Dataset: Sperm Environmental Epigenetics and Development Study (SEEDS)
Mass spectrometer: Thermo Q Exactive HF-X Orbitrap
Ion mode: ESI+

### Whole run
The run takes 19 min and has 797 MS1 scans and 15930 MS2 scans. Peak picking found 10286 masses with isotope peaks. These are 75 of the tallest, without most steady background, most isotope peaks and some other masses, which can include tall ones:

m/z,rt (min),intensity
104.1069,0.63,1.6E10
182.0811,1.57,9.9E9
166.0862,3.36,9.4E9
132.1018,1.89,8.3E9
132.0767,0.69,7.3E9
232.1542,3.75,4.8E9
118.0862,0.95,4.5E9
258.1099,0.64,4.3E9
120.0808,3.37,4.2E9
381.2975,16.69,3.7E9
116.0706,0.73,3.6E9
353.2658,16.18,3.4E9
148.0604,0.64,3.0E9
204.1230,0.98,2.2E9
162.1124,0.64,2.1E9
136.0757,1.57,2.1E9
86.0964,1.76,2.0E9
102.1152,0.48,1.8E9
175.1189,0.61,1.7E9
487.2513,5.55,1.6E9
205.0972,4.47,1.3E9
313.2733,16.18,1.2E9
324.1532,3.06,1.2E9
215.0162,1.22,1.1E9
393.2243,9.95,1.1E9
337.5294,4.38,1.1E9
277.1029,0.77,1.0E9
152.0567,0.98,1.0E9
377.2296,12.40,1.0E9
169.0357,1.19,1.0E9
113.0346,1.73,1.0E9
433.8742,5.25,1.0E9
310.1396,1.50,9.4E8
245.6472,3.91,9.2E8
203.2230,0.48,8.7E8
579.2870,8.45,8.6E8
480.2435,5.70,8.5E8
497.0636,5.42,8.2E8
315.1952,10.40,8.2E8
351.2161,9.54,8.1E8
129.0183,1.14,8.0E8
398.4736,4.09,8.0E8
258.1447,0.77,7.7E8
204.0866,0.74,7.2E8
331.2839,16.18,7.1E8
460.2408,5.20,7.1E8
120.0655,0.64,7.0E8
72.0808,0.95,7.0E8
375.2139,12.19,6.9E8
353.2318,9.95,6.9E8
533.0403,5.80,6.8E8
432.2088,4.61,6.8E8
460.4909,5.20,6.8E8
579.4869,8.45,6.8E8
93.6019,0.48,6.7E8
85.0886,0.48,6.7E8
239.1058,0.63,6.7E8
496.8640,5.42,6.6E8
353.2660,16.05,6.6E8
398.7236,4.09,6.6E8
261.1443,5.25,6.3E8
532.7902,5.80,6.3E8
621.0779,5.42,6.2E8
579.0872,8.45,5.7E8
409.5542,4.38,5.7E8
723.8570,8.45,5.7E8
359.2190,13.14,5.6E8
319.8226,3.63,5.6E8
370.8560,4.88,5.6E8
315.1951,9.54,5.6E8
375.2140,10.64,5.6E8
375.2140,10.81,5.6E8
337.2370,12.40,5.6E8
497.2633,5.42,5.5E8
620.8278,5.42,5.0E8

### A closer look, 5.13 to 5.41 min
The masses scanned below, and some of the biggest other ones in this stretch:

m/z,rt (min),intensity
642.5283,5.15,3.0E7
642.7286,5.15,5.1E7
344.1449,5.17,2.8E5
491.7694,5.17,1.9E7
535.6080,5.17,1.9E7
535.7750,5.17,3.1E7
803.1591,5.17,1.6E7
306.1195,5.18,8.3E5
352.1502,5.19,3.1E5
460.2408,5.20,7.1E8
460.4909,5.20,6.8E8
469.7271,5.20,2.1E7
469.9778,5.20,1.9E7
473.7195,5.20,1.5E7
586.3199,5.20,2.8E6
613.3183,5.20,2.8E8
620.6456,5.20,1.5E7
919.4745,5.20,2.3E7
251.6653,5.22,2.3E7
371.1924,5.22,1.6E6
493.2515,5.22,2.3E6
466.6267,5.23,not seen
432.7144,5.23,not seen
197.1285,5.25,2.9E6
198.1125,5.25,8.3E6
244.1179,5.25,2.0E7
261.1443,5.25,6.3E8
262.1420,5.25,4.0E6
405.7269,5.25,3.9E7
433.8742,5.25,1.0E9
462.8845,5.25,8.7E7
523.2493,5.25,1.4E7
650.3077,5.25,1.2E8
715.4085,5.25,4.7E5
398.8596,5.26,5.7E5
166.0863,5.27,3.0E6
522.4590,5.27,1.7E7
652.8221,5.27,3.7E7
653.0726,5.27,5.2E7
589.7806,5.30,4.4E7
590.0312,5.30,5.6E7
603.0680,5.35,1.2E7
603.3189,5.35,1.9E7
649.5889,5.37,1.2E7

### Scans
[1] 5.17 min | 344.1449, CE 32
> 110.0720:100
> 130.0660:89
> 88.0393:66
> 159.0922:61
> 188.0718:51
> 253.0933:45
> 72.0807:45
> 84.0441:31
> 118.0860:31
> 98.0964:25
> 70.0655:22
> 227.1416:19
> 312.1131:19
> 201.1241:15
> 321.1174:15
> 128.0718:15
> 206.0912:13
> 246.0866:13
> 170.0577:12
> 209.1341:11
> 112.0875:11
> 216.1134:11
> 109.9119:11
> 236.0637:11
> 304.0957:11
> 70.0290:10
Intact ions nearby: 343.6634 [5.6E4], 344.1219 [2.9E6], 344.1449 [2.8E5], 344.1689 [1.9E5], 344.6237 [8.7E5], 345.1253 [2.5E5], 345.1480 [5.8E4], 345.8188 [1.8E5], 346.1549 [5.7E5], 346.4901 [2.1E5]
C14H22N3O7+; most likely C14H23N3O8 as [M+H-H2O]+. No structure assigned. A better scan would help confirm this. The spectrum may be mixed.
Peaks: 70.0290 C3H4NO+; 70.0655 C4H8N+; 72.0807 C4H10N+; 84.0441 C4H6NO+; 88.0393 C3H6NO2+; 98.0964 C6H12N+; 110.0720 C5H8N3+; 112.0875 C5H10N3+; 118.0860 C5H12NO2+; 130.0660 C9H8N+; 159.0922 C10H11N2+; 170.0577 C8H10O4+•; 201.1241 C9H17N2O3+; 216.1134 C12H14N3O+; 246.0866 C12H12N3O3+
Ranked candidates for C14H23N3O8 [M+H-H2O]+: Asp-Leu-Asp, CC(C)CC(NC(=O)C(N)CC(=O)O)C(=O)NC(CC(=O)O)C(=O)O: 0.14; something else: 0.86

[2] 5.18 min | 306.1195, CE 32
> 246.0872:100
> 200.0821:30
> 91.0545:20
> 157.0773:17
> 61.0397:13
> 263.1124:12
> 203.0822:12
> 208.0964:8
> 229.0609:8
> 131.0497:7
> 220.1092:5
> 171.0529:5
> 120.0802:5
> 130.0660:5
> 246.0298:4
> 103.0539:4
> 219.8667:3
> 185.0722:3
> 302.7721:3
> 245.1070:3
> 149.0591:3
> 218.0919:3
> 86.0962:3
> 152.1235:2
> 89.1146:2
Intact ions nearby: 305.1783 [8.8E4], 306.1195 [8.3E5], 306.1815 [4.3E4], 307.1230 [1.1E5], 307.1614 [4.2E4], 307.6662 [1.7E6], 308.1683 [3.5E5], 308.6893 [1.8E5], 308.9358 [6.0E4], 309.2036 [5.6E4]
Small ions: 91.0545 C7H7+. Often a marker: 91.0545 (benzyl or tropylium); isomers are possible. No confident formula. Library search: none.

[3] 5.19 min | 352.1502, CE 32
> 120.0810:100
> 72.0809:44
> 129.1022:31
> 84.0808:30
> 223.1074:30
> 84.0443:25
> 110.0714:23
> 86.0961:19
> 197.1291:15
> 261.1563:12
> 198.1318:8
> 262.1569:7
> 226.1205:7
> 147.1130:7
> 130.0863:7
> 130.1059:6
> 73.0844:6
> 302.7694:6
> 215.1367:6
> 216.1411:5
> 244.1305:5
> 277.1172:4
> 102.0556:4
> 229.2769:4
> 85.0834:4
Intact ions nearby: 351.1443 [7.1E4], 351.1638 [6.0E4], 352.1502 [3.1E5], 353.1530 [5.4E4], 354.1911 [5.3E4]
C16H22N3O6+; most likely C16H21N3O6 as [M+H]+. No structure assigned. A better scan would help confirm this.
Peaks: 72.0809 C4H10N+; 84.0443 C4H6NO+; 84.0808 C5H10N+; 86.0961 C5H12N+; 102.0556 C4H8NO2+; 110.0714 C5H8N3+; 120.0810 C8H10N+; 129.1022 C6H13N2O+; 130.0863 C6H12NO2+; 147.1130 C6H15N2O2+; 197.1291 C10H17N2O2+; 223.1074 C11H15N2O3+
Ranked candidates for C16H21N3O6 [M+H]+: NC(CCC(=O)NC(Cc1ccccc1)C(=O)NCC(=O)O)C(=O)O (in silico): 0.18; Glu-Phe-Gly, NC(CCC(=O)O)C(=O)NC(Cc1ccccc1)C(=O)NCC(=O)O: 0.04; Gly-Phe-Glu, NCC(=O)NC(Cc1ccccc1)C(=O)NC(CCC(=O)O)C(=O)O: 0.03; something else: 0.75

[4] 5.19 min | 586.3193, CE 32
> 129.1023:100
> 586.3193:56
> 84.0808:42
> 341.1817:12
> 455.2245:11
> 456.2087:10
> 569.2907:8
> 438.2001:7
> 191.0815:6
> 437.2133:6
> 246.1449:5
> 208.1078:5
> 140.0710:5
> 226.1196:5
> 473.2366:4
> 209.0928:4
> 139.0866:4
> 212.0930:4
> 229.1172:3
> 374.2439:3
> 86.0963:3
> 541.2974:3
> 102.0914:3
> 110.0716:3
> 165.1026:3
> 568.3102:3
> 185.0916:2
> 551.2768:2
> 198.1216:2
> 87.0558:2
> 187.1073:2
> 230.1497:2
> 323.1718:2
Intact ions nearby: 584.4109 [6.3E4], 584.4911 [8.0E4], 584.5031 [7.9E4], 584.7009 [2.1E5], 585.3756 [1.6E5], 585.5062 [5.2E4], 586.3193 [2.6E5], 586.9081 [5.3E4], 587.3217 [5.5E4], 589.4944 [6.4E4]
C25H44N7O9+; most likely C25H43N7O9 as [M+H]+. No structure assigned.
Peaks: 84.0808 C5H10N+; 129.1023 C6H13N2O+; 140.0710 C7H10NO2+; 191.0815 C10H11N2O2+; 208.1078 C10H14N3O2+; 226.1196 C10H16N3O3+; 246.1449 C10H20N3O4+; 437.2133 C19H29N6O6+; 455.2245 C19H31N6O7+; 456.2087 C19H30N5O8+; 473.2366 C19H33N6O8+; 586.3193 C25H44N7O9+ precursor

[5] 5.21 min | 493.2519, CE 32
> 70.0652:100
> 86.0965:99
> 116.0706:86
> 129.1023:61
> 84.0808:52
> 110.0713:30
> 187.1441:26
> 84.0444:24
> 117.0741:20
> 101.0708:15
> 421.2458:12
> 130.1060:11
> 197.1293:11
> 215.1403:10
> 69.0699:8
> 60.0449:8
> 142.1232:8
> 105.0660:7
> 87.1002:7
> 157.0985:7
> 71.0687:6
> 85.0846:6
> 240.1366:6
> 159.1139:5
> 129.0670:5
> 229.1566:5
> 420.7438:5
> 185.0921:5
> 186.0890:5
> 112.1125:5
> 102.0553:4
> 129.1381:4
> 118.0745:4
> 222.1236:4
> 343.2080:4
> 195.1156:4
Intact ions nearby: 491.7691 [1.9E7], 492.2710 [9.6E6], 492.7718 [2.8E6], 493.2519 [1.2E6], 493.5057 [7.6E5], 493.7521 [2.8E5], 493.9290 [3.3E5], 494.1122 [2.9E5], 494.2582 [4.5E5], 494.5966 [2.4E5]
Small ions: 142.1232 C8H16NO+, 129.1023 C6H13N2O+, 116.0706 C5H10NO2+, 110.0713 C5H8N3+, 105.0660 C3H9N2O2+, 101.0708 C4H9N2O+, 86.0965 C5H12N+, 84.0808 C5H10N+, 84.0444 C4H6NO+, 70.0652 C4H8N+, 69.0699 C5H9+, 60.0449 C2H6NO+. Often a marker: 110.0713 (histidine immonium), 86.0965 (leucine or isoleucine immonium), 84.0808 (lysine or pipecolate immonium); isomers are possible. No confident formula. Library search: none. The spectrum may be mixed.

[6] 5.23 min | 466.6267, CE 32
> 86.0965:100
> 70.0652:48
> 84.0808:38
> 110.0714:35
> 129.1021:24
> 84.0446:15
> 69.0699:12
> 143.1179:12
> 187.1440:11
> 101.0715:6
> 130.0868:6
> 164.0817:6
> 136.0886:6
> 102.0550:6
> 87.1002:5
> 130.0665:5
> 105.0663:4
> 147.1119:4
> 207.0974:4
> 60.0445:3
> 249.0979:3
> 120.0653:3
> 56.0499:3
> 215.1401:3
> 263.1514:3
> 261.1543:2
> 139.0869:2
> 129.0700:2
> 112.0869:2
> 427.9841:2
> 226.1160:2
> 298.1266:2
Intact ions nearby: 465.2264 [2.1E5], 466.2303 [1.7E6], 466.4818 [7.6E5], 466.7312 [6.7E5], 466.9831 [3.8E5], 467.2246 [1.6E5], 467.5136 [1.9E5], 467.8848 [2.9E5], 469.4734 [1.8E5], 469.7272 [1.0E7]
Small ions: 143.1179 C7H15N2O+, 130.0868 C6H12NO2+, 129.1021 C6H13N2O+, 110.0714 C5H8N3+, 102.0550 C4H8NO2+, 101.0715 C4H9N2O+, 86.0965 C5H12N+, 84.0808 C5H10N+, 84.0446 C4H6NO+, 70.0652 C4H8N+, 69.0699 C5H9+. Often a marker: 110.0714 (histidine immonium), 86.0965 (leucine or isoleucine immonium), 84.0808 (lysine or pipecolate immonium); isomers are possible. No confident formula. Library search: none.

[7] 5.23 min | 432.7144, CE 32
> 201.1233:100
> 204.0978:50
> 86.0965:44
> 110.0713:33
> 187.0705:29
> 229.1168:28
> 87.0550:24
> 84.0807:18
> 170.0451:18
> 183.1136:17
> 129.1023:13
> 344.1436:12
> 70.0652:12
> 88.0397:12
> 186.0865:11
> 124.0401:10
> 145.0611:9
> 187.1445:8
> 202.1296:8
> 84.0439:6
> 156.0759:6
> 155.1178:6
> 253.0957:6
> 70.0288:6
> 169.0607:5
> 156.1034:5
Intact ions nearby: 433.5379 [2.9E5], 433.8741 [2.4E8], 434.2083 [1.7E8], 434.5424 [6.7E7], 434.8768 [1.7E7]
Small ions: 170.0451 C7H8NO4+, 169.0607 C7H9N2O3+, 155.1178 C8H15N2O+, 145.0611 C5H9N2O3+, 129.1023 C6H13N2O+, 110.0713 C5H8N3+, 88.0397 C3H6NO2+, 87.0550 C3H7N2O+, 86.0965 C5H12N+, 84.0807 C5H10N+, 84.0439 C4H6NO+, 70.0652 C4H8N+, 70.0288 C3H4NO+. Often a marker: 110.0713 (histidine immonium), 86.0965 (leucine or isoleucine immonium), 84.0807 (lysine or pipecolate immonium); isomers are possible. No confident formula. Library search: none.

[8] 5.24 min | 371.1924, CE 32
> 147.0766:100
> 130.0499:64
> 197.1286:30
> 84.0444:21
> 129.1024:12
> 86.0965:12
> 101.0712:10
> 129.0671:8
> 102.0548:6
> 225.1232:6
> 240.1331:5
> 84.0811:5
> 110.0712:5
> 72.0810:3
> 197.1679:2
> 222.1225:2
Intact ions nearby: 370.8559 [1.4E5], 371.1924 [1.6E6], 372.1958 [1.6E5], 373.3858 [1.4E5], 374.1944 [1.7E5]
C16H27N4O6+; most likely C16H26N4O6 as [M+H]+. No structure assigned.
Peaks: 84.0444 C4H6NO+; 84.0811 C5H10N+; 86.0965 C5H12N+; 101.0712 C4H9N2O+; 102.0548 C4H8NO2+; 110.0712 C5H8N3+; 129.1024 C6H13N2O+; 130.0499 C5H8NO3+; 147.0766 C5H11N2O3+; 197.1286 C10H17N2O2+; 225.1232 C11H17N2O3+
Ranked candidates for C16H26N4O6 [M+H]+: CC(C)CC(NC(=O)C1CCC(=O)N1)C(=O)NC(CCC(N)=O)C(=O)O (in silico): 0.07; CCC(C)C(NC(=O)C1CCC(=O)N1)C(=O)NC(CCC(N)=O)C(=O)O (in silico): 0.05; something else: 0.88

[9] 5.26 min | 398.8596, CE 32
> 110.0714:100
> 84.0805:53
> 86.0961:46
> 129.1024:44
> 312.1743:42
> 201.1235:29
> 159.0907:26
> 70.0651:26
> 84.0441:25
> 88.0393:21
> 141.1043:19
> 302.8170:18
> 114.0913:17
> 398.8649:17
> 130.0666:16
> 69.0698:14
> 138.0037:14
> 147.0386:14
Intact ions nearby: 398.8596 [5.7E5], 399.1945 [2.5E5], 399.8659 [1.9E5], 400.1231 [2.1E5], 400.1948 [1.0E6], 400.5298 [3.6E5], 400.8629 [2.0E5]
Small ions: 129.1024 C6H13N2O+, 114.0913 C6H12NO+, 110.0714 C5H8N3+, 88.0393 C3H6NO2+, 86.0961 C5H12N+, 84.0805 C5H10N+, 84.0441 C4H6NO+, 70.0651 C4H8N+, 69.0698 C5H9+. Often a marker: 110.0714 (histidine immonium), 86.0961 (leucine or isoleucine immonium), 84.0805 (lysine or pipecolate immonium); isomers are possible. No confident formula. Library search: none.

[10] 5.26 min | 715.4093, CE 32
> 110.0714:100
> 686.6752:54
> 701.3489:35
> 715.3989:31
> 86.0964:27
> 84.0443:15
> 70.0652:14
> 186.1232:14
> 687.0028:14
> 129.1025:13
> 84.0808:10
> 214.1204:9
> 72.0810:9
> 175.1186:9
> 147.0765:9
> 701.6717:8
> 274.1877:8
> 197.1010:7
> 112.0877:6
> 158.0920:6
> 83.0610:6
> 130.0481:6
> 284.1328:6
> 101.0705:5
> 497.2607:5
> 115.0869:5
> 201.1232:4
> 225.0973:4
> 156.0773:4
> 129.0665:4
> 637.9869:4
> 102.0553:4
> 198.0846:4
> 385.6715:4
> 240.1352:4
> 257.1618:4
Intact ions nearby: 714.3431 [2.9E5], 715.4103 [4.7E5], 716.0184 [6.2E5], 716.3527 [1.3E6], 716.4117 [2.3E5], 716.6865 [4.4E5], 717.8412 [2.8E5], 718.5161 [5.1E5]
Small ions: 158.0920 C6H12N3O2+, 147.0765 C5H11N2O3+, 129.1025 C6H13N2O+, 110.0714 C5H8N3+, 101.0705 C4H9N2O+, 86.0964 C5H12N+, 84.0808 C5H10N+, 84.0443 C4H6NO+, 83.0610 C4H7N2+, 72.0810 C4H10N+, 70.0652 C4H8N+. Often a marker: 110.0714 (histidine immonium), 86.0964 (leucine or isoleucine immonium); isomers are possible. No confident formula. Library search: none. The spectrum may be mixed.

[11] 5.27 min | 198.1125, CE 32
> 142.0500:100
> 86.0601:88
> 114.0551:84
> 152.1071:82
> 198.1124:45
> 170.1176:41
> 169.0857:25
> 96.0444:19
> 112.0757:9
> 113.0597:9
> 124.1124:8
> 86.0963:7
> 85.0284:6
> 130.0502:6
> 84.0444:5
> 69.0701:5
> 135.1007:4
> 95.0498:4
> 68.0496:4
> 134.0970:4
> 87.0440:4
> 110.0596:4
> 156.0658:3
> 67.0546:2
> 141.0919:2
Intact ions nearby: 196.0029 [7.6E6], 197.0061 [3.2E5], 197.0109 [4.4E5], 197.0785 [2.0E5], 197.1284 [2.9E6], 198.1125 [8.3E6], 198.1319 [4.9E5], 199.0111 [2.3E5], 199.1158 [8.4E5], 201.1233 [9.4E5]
Ion formula C10H16NO3+; adduct and structure open.
Peaks: 69.0701 C5H9+; 84.0444 C4H6NO+; 85.0284 C4H5O2+; 86.0601 C4H8NO+; 86.0963 C5H12N+; 96.0444 C5H6NO+; 112.0757 C6H10NO+ loss of C4H6O2; 113.0597 C6H9O2+ loss of C4H7NO; 114.0551 C5H8NO2+ loss of C5H8O; 124.1124 C8H14N+ loss of C2H2O3; 130.0502 C5H8NO3+ loss of C5H8; 142.0500 C6H8NO3+ loss of C4H8; 152.1071 C9H14NO+ loss of CH2O2; 169.0857 C9H13O3+ loss of CH3N; 170.1176 C9H16NO2+ loss of CO; 198.1124 C10H16NO3+ precursor

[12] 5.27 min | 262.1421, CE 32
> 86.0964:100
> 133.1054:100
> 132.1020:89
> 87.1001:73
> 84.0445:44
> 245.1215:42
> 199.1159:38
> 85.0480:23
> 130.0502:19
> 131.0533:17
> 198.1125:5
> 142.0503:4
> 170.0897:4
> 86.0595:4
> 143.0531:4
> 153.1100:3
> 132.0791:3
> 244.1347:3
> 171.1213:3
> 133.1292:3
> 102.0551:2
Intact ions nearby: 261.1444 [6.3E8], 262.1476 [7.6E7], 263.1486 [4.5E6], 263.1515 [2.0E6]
Small ions: 132.1020 C6H14NO2+, 130.0502 C5H8NO3+, 86.0964 C5H12N+, 84.0445 C4H6NO+. Often a marker: 86.0964 (leucine or isoleucine immonium), 84.0445 (glutamate or glutamine fragment); isomers are possible. No confident formula. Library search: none. The spectrum may be mixed.

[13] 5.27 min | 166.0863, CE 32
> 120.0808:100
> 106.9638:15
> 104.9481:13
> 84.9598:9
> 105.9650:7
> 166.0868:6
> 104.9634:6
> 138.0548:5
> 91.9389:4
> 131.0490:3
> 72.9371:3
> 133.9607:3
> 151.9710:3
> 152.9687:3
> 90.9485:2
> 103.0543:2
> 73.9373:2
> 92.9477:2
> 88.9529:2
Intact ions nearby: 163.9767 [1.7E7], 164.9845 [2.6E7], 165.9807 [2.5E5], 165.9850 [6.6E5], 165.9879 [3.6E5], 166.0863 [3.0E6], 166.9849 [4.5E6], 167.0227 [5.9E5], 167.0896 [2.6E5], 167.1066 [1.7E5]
Ion formula C9H12NO2+; adduct and structure open.
Peaks: 120.0808 C8H10N+ loss of CH2O2; 138.0548 C7H8NO2+ loss of C2H4; 166.0868 C9H12NO2+ precursor
Ranked candidates: Cinnamic acid, O=C(O)C=Cc1ccccc1 as [M+NH4]+: 0.26; Phenylalanine, NC(Cc1ccccc1)C(=O)O as [M+H]+: 0.13; something else: 0.61

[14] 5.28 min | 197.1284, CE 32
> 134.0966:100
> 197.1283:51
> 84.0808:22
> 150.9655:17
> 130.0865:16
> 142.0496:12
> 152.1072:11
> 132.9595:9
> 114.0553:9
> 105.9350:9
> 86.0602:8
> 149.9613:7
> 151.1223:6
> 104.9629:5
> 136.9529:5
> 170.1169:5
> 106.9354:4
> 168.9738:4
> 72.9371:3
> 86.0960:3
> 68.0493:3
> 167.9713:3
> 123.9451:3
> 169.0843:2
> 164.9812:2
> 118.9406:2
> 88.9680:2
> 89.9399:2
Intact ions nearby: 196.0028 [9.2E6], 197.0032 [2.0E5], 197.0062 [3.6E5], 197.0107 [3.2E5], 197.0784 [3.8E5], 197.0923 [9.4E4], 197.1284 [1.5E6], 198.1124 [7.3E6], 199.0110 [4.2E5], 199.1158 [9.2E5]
Appears at about the same time as scan 8, whose fragments include this mass, so it may be a piece formed before the scan. From this scan alone: [M+H]+ of C10H16N2O2; a weak lead is alpha-Amino-1H-pyrrole-1-hexanoic acid, NC(CCCCn1cccc1)C(=O)O or something close to it.
Peaks: 84.0808 C5H10N+; 86.0602 C4H8NO+; 114.0553 C5H8NO2+ loss of C5H9N; 130.0865 C6H12NO2+ loss of C4H5N; 134.0966 C9H12N+ loss of CH5NO2; 151.1223 C9H15N2+ loss of CH2O2; 152.1072 C9H14NO+ loss of CH3NO; 170.1169 C9H16NO2+ loss of HCN; 197.1283 C10H17N2O2+ precursor
Ranked candidates for C10H16N2O2 [M+H]+: alpha-Amino-1H-pyrrole-1-hexanoic acid, NC(CCCCn1cccc1)C(=O)O: 0.16; 2-amino-6-(1H-pyrrol-2-yl)hexanoic acid, NC(CCCCc1ccc[nH]1)C(=O)O: 0.03; something else: 0.81

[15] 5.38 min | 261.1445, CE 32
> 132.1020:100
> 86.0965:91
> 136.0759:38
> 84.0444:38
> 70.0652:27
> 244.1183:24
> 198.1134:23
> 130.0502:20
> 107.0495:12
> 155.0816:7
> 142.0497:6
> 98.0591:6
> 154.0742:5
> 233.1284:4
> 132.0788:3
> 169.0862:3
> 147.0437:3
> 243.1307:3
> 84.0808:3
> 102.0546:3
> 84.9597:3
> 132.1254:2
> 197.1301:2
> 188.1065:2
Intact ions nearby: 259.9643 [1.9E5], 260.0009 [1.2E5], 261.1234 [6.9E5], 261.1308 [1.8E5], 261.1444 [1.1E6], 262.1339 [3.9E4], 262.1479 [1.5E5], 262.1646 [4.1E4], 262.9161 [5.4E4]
Ion formula C11H21N2O5+; adduct and structure open.
Peaks: 70.0652 C4H8N+; 84.0444 C4H6NO+; 86.0965 C5H12N+; 107.0495 C7H7O+; 130.0502 C5H8NO3+; 132.1020 C6H14NO2+; 136.0759 C8H10NO+; 142.0497 C6H8NO3+; 155.0816 C7H11N2O2+; 198.1134 C10H16NO3+ loss of CH5NO2; 244.1183 C11H18NO5+ loss of NH3

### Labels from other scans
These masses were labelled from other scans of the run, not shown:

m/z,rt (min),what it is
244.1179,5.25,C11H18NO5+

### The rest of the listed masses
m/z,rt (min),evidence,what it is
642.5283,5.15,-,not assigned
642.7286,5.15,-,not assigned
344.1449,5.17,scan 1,probably C14H23N3O8 [M+H-H2O]+ (the spectrum may be mixed)
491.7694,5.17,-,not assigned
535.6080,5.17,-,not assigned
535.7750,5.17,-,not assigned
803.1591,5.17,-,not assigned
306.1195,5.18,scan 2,not assigned
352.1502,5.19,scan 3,probably C16H21N3O6 [M+H]+
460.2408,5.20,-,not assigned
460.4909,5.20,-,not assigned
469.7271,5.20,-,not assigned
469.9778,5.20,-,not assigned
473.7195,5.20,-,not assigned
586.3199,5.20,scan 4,probably C25H43N7O9 [M+H]+
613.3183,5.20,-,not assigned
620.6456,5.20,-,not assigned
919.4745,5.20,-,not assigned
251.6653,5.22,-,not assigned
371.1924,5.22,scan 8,probably C16H26N4O6 [M+H]+
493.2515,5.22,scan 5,not assigned
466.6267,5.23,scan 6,not assigned
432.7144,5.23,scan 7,not assigned
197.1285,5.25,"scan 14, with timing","tentatively alpha-Amino-1H-pyrrole-1-hexanoic acid or an isomer, C10H16N2O2 [M+H]+, though it may just be an in-source fragment of the molecule that gives 371.1924 (C16H26N4O6)"
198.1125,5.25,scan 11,C10H16NO3+
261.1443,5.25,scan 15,C11H21N2O5+
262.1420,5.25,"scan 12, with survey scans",probably an isotope peak of 261.1443
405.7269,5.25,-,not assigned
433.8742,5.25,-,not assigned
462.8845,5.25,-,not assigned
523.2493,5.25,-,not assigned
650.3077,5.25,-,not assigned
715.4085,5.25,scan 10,not assigned
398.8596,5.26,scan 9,not assigned
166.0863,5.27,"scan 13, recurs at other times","C9H12NO2+ (perhaps background, or a peak's tail)"
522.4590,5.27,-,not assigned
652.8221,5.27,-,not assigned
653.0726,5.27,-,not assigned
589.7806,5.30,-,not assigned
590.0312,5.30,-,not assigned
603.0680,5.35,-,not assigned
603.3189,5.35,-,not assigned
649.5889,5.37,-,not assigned